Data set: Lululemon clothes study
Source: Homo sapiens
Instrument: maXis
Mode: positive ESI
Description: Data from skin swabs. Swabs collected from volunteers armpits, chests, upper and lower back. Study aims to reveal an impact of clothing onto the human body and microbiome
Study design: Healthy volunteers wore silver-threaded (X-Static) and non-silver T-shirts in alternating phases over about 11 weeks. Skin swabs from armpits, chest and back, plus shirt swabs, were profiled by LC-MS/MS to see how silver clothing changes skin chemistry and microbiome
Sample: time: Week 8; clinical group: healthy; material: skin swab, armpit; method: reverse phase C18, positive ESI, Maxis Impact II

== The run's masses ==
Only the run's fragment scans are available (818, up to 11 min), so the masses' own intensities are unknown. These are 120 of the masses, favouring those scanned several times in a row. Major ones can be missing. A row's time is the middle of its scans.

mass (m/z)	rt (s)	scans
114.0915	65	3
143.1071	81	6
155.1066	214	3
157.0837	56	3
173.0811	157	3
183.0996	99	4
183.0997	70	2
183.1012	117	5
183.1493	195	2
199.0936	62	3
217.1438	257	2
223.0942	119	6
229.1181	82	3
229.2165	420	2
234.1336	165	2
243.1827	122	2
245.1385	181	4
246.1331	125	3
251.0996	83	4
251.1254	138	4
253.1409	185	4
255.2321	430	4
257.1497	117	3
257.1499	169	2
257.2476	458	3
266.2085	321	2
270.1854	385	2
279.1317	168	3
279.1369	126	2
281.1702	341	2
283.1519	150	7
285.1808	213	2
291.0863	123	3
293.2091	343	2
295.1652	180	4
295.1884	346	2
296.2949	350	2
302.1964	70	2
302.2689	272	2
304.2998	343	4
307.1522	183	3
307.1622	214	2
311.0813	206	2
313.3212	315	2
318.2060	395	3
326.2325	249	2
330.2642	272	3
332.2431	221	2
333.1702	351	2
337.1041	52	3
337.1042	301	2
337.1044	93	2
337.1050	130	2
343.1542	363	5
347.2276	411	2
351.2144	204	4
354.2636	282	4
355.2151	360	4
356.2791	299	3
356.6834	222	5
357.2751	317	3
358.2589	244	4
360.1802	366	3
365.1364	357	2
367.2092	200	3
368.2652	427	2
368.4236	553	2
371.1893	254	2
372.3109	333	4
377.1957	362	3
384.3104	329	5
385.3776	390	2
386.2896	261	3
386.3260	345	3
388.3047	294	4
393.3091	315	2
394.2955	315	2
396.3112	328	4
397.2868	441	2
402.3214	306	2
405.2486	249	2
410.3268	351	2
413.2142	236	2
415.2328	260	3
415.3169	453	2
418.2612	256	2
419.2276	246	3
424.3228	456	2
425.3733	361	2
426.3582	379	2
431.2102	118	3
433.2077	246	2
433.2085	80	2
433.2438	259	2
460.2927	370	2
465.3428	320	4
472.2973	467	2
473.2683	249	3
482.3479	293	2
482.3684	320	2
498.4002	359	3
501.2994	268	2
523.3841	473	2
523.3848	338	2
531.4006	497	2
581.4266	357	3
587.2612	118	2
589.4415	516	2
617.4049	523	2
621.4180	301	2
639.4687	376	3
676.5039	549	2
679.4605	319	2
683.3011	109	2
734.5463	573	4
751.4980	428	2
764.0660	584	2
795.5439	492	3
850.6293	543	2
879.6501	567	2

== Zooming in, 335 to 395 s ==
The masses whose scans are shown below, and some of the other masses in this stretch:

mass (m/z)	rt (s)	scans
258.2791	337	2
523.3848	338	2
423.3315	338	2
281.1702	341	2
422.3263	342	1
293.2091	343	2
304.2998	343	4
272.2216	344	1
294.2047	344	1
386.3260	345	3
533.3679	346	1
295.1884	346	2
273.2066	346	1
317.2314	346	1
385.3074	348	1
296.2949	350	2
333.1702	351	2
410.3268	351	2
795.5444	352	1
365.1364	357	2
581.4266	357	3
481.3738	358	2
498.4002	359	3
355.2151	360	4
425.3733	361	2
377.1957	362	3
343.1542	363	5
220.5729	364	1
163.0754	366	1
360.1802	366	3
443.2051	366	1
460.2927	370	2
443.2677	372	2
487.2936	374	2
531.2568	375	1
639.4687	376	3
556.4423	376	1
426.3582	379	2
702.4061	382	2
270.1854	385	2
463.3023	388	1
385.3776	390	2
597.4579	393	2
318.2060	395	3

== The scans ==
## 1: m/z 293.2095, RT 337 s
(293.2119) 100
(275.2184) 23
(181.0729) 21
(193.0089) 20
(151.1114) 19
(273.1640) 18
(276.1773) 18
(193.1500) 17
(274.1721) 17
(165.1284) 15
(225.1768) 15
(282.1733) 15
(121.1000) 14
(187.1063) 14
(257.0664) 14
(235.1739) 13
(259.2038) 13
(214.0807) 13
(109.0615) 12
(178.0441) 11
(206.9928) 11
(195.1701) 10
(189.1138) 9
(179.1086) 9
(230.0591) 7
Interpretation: Tentative composition C18H29O3+. This scan alone may not settle the call. Much of the strong signal is not assigned to this ion.

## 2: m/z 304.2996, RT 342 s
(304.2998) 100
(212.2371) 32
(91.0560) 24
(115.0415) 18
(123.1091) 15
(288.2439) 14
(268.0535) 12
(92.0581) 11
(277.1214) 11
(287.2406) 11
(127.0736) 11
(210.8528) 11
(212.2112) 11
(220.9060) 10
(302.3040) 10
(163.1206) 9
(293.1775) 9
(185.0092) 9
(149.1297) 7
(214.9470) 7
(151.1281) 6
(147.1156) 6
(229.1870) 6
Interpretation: Tentative composition C21H38N+.

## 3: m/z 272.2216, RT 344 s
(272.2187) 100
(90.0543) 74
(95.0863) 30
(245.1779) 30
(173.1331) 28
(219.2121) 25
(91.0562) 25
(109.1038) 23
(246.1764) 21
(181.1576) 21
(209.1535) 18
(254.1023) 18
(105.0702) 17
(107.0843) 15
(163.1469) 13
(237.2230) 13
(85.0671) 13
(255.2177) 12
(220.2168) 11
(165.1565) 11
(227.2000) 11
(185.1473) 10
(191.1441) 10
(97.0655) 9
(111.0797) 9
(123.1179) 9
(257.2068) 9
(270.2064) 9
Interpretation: Tentative composition C15H30NO3+. Estimated probability 0.82.
Annotated peaks: m/z 227.2000 C14H27O2+ (CH3NO lost); m/z 209.1535 C13H21O2+; m/z 191.1441 C13H19O+; m/z 181.1576 C12H21O+ (C3H9NO2 lost); m/z 173.1331 C13H17+; m/z 163.1469 C12H19+; m/z 123.1179 C9H15+; m/z 111.0797 C7H11O+; m/z 107.0843 C8H11+; m/z 105.0702 C8H9+; m/z 97.0655 C6H9O+; m/z 95.0863 C7H11+; m/z 90.0543 C3H8NO2+

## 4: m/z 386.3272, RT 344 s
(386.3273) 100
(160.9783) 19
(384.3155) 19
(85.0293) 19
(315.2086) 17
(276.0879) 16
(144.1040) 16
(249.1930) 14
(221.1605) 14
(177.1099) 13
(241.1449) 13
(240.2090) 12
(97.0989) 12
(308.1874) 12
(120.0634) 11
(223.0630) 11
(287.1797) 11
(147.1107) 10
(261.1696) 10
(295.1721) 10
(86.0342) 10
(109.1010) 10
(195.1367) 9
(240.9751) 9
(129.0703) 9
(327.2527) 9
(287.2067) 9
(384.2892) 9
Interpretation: Level 3: CAR 15:0 | C22H43NO4 | [M+H]+.
Annotated peaks: m/z 386.3273 C22H44NO4+ (precursor); m/z 327.2527 C19H35O4+ (C3H9N lost); m/z 195.1367 C12H19O2+; m/z 129.0703 C10H9+; m/z 109.1010 C8H13+; m/z 85.0293 C4H5O2+

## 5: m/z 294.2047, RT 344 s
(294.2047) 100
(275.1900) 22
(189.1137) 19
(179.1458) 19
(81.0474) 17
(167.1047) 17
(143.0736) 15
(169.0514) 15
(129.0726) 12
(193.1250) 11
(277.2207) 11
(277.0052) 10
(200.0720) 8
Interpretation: Ion formula C15H29NNaO3+; adduct and structure open. Another ion of the same compound would help confirm this.

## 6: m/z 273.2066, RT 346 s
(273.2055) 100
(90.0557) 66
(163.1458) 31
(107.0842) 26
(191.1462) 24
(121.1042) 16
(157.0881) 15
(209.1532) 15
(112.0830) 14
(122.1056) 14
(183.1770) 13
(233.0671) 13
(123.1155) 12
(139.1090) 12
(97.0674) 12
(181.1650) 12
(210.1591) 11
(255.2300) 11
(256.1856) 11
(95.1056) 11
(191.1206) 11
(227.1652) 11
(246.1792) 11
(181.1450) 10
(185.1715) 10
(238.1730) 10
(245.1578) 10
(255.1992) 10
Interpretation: Mass differences fit C2H6O to 227.1652.

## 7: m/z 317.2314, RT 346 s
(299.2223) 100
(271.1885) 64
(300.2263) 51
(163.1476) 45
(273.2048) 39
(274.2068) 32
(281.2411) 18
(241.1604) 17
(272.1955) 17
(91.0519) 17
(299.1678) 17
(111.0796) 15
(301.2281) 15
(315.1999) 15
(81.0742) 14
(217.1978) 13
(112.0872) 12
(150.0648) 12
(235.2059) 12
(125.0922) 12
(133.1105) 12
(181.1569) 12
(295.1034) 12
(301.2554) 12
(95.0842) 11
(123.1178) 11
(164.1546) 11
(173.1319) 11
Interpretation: Ion C17H33O5+, likely [M+H]+ of C17H32O5; structure open. This scan alone may not settle the call. Estimated probability 0.92.
Annotated peaks: m/z 299.2223 C17H31O4+ (H2O lost); m/z 273.2048 C15H29O4+ (C2H4O lost); m/z 271.1885 C15H27O4+ (C2H6O lost); m/z 235.2059 C16H27O+; m/z 181.1569 C12H21O+; m/z 173.1319 C13H17+; m/z 163.1476 C12H19+; m/z 123.1178 C9H15+; m/z 111.0796 C7H11O+; m/z 95.0842 C7H11+

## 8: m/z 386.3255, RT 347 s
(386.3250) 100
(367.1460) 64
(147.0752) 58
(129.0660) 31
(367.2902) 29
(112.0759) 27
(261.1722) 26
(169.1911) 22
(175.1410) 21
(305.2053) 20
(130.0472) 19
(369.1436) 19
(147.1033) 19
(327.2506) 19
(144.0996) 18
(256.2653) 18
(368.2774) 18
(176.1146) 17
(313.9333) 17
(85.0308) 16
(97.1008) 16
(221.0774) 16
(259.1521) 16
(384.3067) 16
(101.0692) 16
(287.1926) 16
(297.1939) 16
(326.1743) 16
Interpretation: Tentative composition C22H44NO4+. This scan alone may not settle the call. Much of the strong signal is not assigned to this ion.

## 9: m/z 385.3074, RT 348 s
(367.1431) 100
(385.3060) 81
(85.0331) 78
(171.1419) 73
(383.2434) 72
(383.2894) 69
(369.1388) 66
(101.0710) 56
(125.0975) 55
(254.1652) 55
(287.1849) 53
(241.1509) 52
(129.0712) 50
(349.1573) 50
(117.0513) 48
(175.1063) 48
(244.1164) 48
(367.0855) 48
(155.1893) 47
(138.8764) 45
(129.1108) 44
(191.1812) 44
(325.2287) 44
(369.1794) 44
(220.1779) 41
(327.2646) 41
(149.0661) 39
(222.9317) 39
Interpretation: Tentative composition C21H41N2O4+. This scan alone may not settle the call. Much of the strong signal is not assigned to this ion.

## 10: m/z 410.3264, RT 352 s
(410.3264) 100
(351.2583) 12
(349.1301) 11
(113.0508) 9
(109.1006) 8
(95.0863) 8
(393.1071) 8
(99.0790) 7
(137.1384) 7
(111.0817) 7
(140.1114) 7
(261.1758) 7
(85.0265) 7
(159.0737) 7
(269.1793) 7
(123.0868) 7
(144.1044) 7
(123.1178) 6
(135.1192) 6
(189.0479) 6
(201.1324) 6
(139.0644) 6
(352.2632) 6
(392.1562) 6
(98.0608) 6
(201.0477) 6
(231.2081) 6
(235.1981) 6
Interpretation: Tentative composition C24H44NO4+. This scan alone may not settle the call.

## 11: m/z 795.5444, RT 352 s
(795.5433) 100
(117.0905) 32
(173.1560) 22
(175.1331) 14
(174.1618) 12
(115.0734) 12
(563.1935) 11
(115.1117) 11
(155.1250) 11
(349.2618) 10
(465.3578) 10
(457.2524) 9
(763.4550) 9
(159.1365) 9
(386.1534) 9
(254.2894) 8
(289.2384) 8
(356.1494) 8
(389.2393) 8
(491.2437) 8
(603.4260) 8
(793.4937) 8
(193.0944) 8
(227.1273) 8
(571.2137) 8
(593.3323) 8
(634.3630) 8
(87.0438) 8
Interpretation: Tentative composition C39H80NaO14+. Another ion of the same compound would help confirm this.

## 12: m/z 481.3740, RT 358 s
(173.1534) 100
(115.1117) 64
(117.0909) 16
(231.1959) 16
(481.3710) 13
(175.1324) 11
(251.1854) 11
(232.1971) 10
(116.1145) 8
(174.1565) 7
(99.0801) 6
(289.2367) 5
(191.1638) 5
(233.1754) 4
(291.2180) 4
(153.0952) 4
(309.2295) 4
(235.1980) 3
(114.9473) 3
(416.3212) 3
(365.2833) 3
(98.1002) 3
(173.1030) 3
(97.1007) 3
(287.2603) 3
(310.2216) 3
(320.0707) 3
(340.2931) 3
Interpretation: Ion formula C25H53O8+; adduct and structure open. Estimated probability 1.00.
Annotated peaks: m/z 481.3710 C25H53O8+ (precursor); m/z 289.2367 C16H33O4+; m/z 251.1854 C12H27O5+; m/z 233.1754 C12H25O4+; m/z 231.1959 C13H27O3+; m/z 191.1638 C10H23O3+; m/z 175.1324 C9H19O3+; m/z 173.1534 C10H21O2+; m/z 117.0909 C6H13O2+; m/z 115.1117 C7H15O+; m/z 99.0801 C6H11O+

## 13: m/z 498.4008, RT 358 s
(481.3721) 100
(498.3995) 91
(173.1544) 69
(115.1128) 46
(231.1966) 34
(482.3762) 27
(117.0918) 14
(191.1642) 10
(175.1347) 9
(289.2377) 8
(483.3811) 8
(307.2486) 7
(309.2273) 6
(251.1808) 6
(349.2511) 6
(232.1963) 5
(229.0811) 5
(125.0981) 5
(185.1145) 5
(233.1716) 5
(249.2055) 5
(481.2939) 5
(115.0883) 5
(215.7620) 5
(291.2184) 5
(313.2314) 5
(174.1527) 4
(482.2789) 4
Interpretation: Ion C25H56NO8+, likely [M+NH4]+ of C25H52O8; structure open. Estimated probability 0.95.
Annotated peaks: m/z 498.3995 C25H56NO8+ (precursor); m/z 481.3721 C25H53O8+ (NH3 lost); m/z 309.2273 C15H33O6+; m/z 307.2486 C16H35O5+; m/z 251.1808 C19H23+; m/z 249.2055 C13H29O4+; m/z 231.1966 C13H27O3+; m/z 191.1642 C10H23O3+; m/z 175.1347 C9H19O3+; m/z 173.1544 C10H21O2+; m/z 125.0981 C8H13O+; m/z 117.0918 C6H13O2+; m/z 115.1128 C7H15O+

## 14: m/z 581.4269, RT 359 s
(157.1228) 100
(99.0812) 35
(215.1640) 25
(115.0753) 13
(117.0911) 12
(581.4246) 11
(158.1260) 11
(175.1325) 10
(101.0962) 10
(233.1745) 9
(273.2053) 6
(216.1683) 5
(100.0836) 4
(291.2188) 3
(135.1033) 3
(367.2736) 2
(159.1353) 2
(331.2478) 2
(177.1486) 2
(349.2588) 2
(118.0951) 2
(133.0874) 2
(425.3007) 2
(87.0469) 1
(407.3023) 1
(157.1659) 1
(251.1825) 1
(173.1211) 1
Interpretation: Ion formula C30H61O10+; adduct and structure open. Estimated probability 1.00.
Annotated peaks: m/z 581.4246 C30H61O10+ (precursor); m/z 273.2053 C15H29O4+; m/z 233.1745 C12H25O4+; m/z 215.1640 C12H23O3+; m/z 175.1325 C9H19O3+; m/z 157.1228 C9H17O2+; m/z 117.0911 C6H13O2+; m/z 115.0753 C6H11O2+; m/z 101.0962 C6H13O+; m/z 99.0812 C6H11O+

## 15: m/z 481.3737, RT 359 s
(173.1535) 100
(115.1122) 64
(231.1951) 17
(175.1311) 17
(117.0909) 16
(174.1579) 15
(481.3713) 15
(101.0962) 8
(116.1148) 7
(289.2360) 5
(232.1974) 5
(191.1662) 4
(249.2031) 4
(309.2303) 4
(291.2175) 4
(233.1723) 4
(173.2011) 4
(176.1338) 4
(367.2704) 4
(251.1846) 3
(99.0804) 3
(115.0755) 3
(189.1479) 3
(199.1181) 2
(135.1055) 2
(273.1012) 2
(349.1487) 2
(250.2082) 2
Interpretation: Comes out with scan 13, and the two masses fit one molecule, C25H52O8, as [M+NH4]+ there and [M+H]+ here. That would make the ion C25H53O8+.
Annotated peaks: m/z 481.3713 C25H53O8+ (precursor); m/z 309.2303 C15H33O6+; m/z 289.2360 C16H33O4+; m/z 231.1951 C13H27O3+; m/z 191.1662 C10H23O3+; m/z 175.1311 C9H19O3+; m/z 173.1535 C10H21O2+; m/z 117.0909 C6H13O2+; m/z 115.1122 C7H15O+; m/z 101.0962 C6H13O+

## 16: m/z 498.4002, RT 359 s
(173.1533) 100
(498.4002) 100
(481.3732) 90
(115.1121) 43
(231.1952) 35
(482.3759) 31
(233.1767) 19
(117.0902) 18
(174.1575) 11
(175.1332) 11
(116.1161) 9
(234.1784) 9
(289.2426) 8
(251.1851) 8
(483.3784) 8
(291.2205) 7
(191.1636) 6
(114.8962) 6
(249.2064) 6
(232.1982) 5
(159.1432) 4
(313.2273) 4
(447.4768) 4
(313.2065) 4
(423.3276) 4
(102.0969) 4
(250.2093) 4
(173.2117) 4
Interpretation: Ion C25H56NO8+, likely [M+NH4]+ of C25H52O8; structure open. Estimated probability 0.96.
Annotated peaks: m/z 498.4002 C25H56NO8+ (precursor); m/z 481.3732 C25H53O8+ (NH3 lost); m/z 423.3276 C22H47O7+ (C3H9NO lost); m/z 251.1851 C12H27O5+; m/z 249.2064 C13H29O4+; m/z 233.1767 C12H25O4+; m/z 231.1952 C13H27O3+; m/z 191.1636 C10H23O3+; m/z 175.1332 C9H19O3+; m/z 173.1533 C10H21O2+; m/z 117.0902 C6H13O2+; m/z 115.1121 C7H15O+

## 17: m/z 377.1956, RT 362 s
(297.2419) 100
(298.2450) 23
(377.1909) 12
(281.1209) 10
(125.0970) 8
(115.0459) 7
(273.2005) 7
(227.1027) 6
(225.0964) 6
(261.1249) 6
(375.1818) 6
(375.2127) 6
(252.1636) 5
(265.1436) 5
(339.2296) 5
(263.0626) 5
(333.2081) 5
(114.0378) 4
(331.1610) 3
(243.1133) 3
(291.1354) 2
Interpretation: Ion C16H34NaO6S+, likely [M+Na]+ of C16H34O6S; structure open. Estimated probability 0.93.
Candidates for C16H34O6S [M+Na]+, with the chance of each: 2-(2-dodecoxyethoxy)ethyl hydrogen sulfate, CCCCCCCCCCCCOCCOCCOS(=O)(=O)O 0.46; none of these 0.54
Annotated peaks: m/z 297.2419 C16H34NaO3+ (SO3 lost); m/z 125.0970 C8H13O+

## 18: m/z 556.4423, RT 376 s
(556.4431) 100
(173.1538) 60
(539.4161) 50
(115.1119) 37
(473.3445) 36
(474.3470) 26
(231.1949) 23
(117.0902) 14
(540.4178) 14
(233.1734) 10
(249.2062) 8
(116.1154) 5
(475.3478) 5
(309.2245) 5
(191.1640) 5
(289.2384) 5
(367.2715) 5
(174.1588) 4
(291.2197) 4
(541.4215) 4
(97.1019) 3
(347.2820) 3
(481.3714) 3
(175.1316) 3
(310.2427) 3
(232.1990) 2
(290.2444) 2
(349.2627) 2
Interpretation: Ion C28H62NO9+, likely [M+NH4]+ of C28H58O9; structure open. Estimated probability 0.96.
Candidates for C28H58O9 [M+NH4]+, with the chance of each: CCCCOCC(C)OCC(C)OCC(C)OCC(C)OCC(C)OCC(C)OCC(C)OCC(C)O 0.40; CCCCOC(C)COC(C)COC(C)COC(C)COC(C)COC(C)COC(C)COC(C)CO 0.11; none of these 0.49
Annotated peaks: m/z 556.4431 C28H62NO9+ (precursor); m/z 539.4161 C28H59O9+ (NH3 lost); m/z 481.3714 C25H53O8+ (C3H9NO lost); m/z 367.2715 C18H39O7+; m/z 309.2245 C15H33O6+; m/z 289.2384 C16H33O4+; m/z 249.2062 C13H29O4+; m/z 233.1734 C12H25O4+; m/z 231.1949 C13H27O3+; m/z 191.1640 C10H23O3+; m/z 175.1316 C9H19O3+; m/z 173.1538 C10H21O2+; m/z 117.0902 C6H13O2+; m/z 115.1119 C7H15O+; m/z 97.1019 C7H13+

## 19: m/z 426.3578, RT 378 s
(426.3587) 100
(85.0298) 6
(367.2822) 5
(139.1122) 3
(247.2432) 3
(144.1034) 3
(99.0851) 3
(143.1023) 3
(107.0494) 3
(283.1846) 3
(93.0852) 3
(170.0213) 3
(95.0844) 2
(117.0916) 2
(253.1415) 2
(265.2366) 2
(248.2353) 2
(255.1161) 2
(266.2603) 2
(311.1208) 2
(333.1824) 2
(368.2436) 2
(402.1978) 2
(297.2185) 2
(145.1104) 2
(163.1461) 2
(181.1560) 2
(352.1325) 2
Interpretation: CAR 18:1, C25H47NO4, [M+H]+; acylcarnitine by its class-specific fragments.
Annotated peaks: m/z 426.3587 C25H48NO4+ (precursor); m/z 367.2822 C22H39O4+ (C3H9N lost); m/z 248.2353 C17H30N+; m/z 247.2432 C18H31+; m/z 144.1034 C7H14NO2+; m/z 139.1122 C9H15O+; m/z 117.0916 C6H13O2+; m/z 107.0494 C7H7O+; m/z 95.0844 C7H11+; m/z 85.0298 C4H5O2+

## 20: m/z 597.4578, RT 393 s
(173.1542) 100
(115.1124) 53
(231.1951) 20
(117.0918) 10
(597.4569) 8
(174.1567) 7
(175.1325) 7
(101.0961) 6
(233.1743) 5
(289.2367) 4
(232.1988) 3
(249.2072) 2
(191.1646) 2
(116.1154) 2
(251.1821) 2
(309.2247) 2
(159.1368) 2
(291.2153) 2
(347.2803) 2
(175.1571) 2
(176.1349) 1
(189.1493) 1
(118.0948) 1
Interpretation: Ion formula C31H65O10+; adduct and structure open. Estimated probability 0.92.
Annotated peaks: m/z 597.4569 C31H65O10+ (precursor); m/z 233.1743 C12H25O4+; m/z 231.1951 C13H27O3+; m/z 175.1325 C9H19O3+; m/z 173.1542 C10H21O2+; m/z 117.0918 C6H13O2+; m/z 115.1124 C7H15O+; m/z 101.0961 C6H13O+

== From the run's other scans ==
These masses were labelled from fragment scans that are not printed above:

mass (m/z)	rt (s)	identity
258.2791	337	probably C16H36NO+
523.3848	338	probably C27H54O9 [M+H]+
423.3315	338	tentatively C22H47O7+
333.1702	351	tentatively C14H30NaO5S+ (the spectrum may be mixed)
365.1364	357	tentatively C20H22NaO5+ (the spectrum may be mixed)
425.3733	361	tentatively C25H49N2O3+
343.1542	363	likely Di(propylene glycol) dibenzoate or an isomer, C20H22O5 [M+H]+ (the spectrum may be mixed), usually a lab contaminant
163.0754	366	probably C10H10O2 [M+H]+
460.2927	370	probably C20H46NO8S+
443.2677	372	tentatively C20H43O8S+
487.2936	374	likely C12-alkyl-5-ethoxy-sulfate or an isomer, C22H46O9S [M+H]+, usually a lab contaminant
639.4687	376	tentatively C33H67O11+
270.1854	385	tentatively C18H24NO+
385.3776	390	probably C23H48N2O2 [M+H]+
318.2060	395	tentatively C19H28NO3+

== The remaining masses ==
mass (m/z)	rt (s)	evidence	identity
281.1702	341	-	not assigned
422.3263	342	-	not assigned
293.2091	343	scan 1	tentatively C18H29O3+ (the spectrum may be mixed)
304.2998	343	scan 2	tentatively C21H38N+
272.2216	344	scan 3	tentatively C15H30NO3+
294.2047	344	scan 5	probably C15H29NNaO3+
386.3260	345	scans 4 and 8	CAR 15:0, C22H43NO4 [M+H]+
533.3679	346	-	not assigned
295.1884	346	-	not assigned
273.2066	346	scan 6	not assigned
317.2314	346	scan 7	probably C17H32O5 [M+H]+
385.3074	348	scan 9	tentatively C21H41N2O4+ (the spectrum may be mixed)
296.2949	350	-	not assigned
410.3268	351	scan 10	tentatively C24H44NO4+
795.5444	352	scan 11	tentatively C39H80NaO14+
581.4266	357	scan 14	C30H61O10+
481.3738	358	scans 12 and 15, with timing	probably [M+H]+ of the molecule that gives 498.4002 (C25H52O8)
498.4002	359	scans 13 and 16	probably C25H52O8 [M+NH4]+
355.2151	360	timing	probably [M+H]+ of the molecule that gives 377.1957 (C16H34O6S)
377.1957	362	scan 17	probably C16H34O6S [M+Na]+
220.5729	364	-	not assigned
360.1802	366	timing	probably [M+NH4]+ of the molecule that gives 343.1542 (likely Di(propylene glycol) dibenzoate or an isomer), usually a lab contaminant
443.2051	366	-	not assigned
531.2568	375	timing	probably [M+2Na-H]+ of the molecule that gives 487.2936 (likely C12-alkyl-5-ethoxy-sulfate or an isomer), usually a lab contaminant
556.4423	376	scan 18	probably C28H58O9 [M+NH4]+
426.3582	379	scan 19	CAR 18:1, C25H47NO4 [M+H]+
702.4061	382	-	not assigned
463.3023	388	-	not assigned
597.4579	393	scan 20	C31H65O10+

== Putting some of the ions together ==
- At 359 s, 2 masses probably come from one molecule, C25H52O8: 498.4002 [M+NH4]+ and 481.3738 [M+H]+.
- At 362 s, 2 masses probably come from one molecule, C16H34O6S: 377.1957 [M+Na]+ and 355.2151 [M+H]+.
- At 363 s, 2 masses probably come from one molecule, likely Di(propylene glycol) dibenzoate or an isomer (C20H22O5), usually a lab contaminant: 343.1542 [M+H]+ and 360.1802 [M+NH4]+.
- At 374 s, 2 masses probably come from one molecule, likely C12-alkyl-5-ethoxy-sulfate or an isomer (C22H46O9S), usually a lab contaminant: 487.2936 [M+H]+ and 531.2568 [M+2Na-H]+.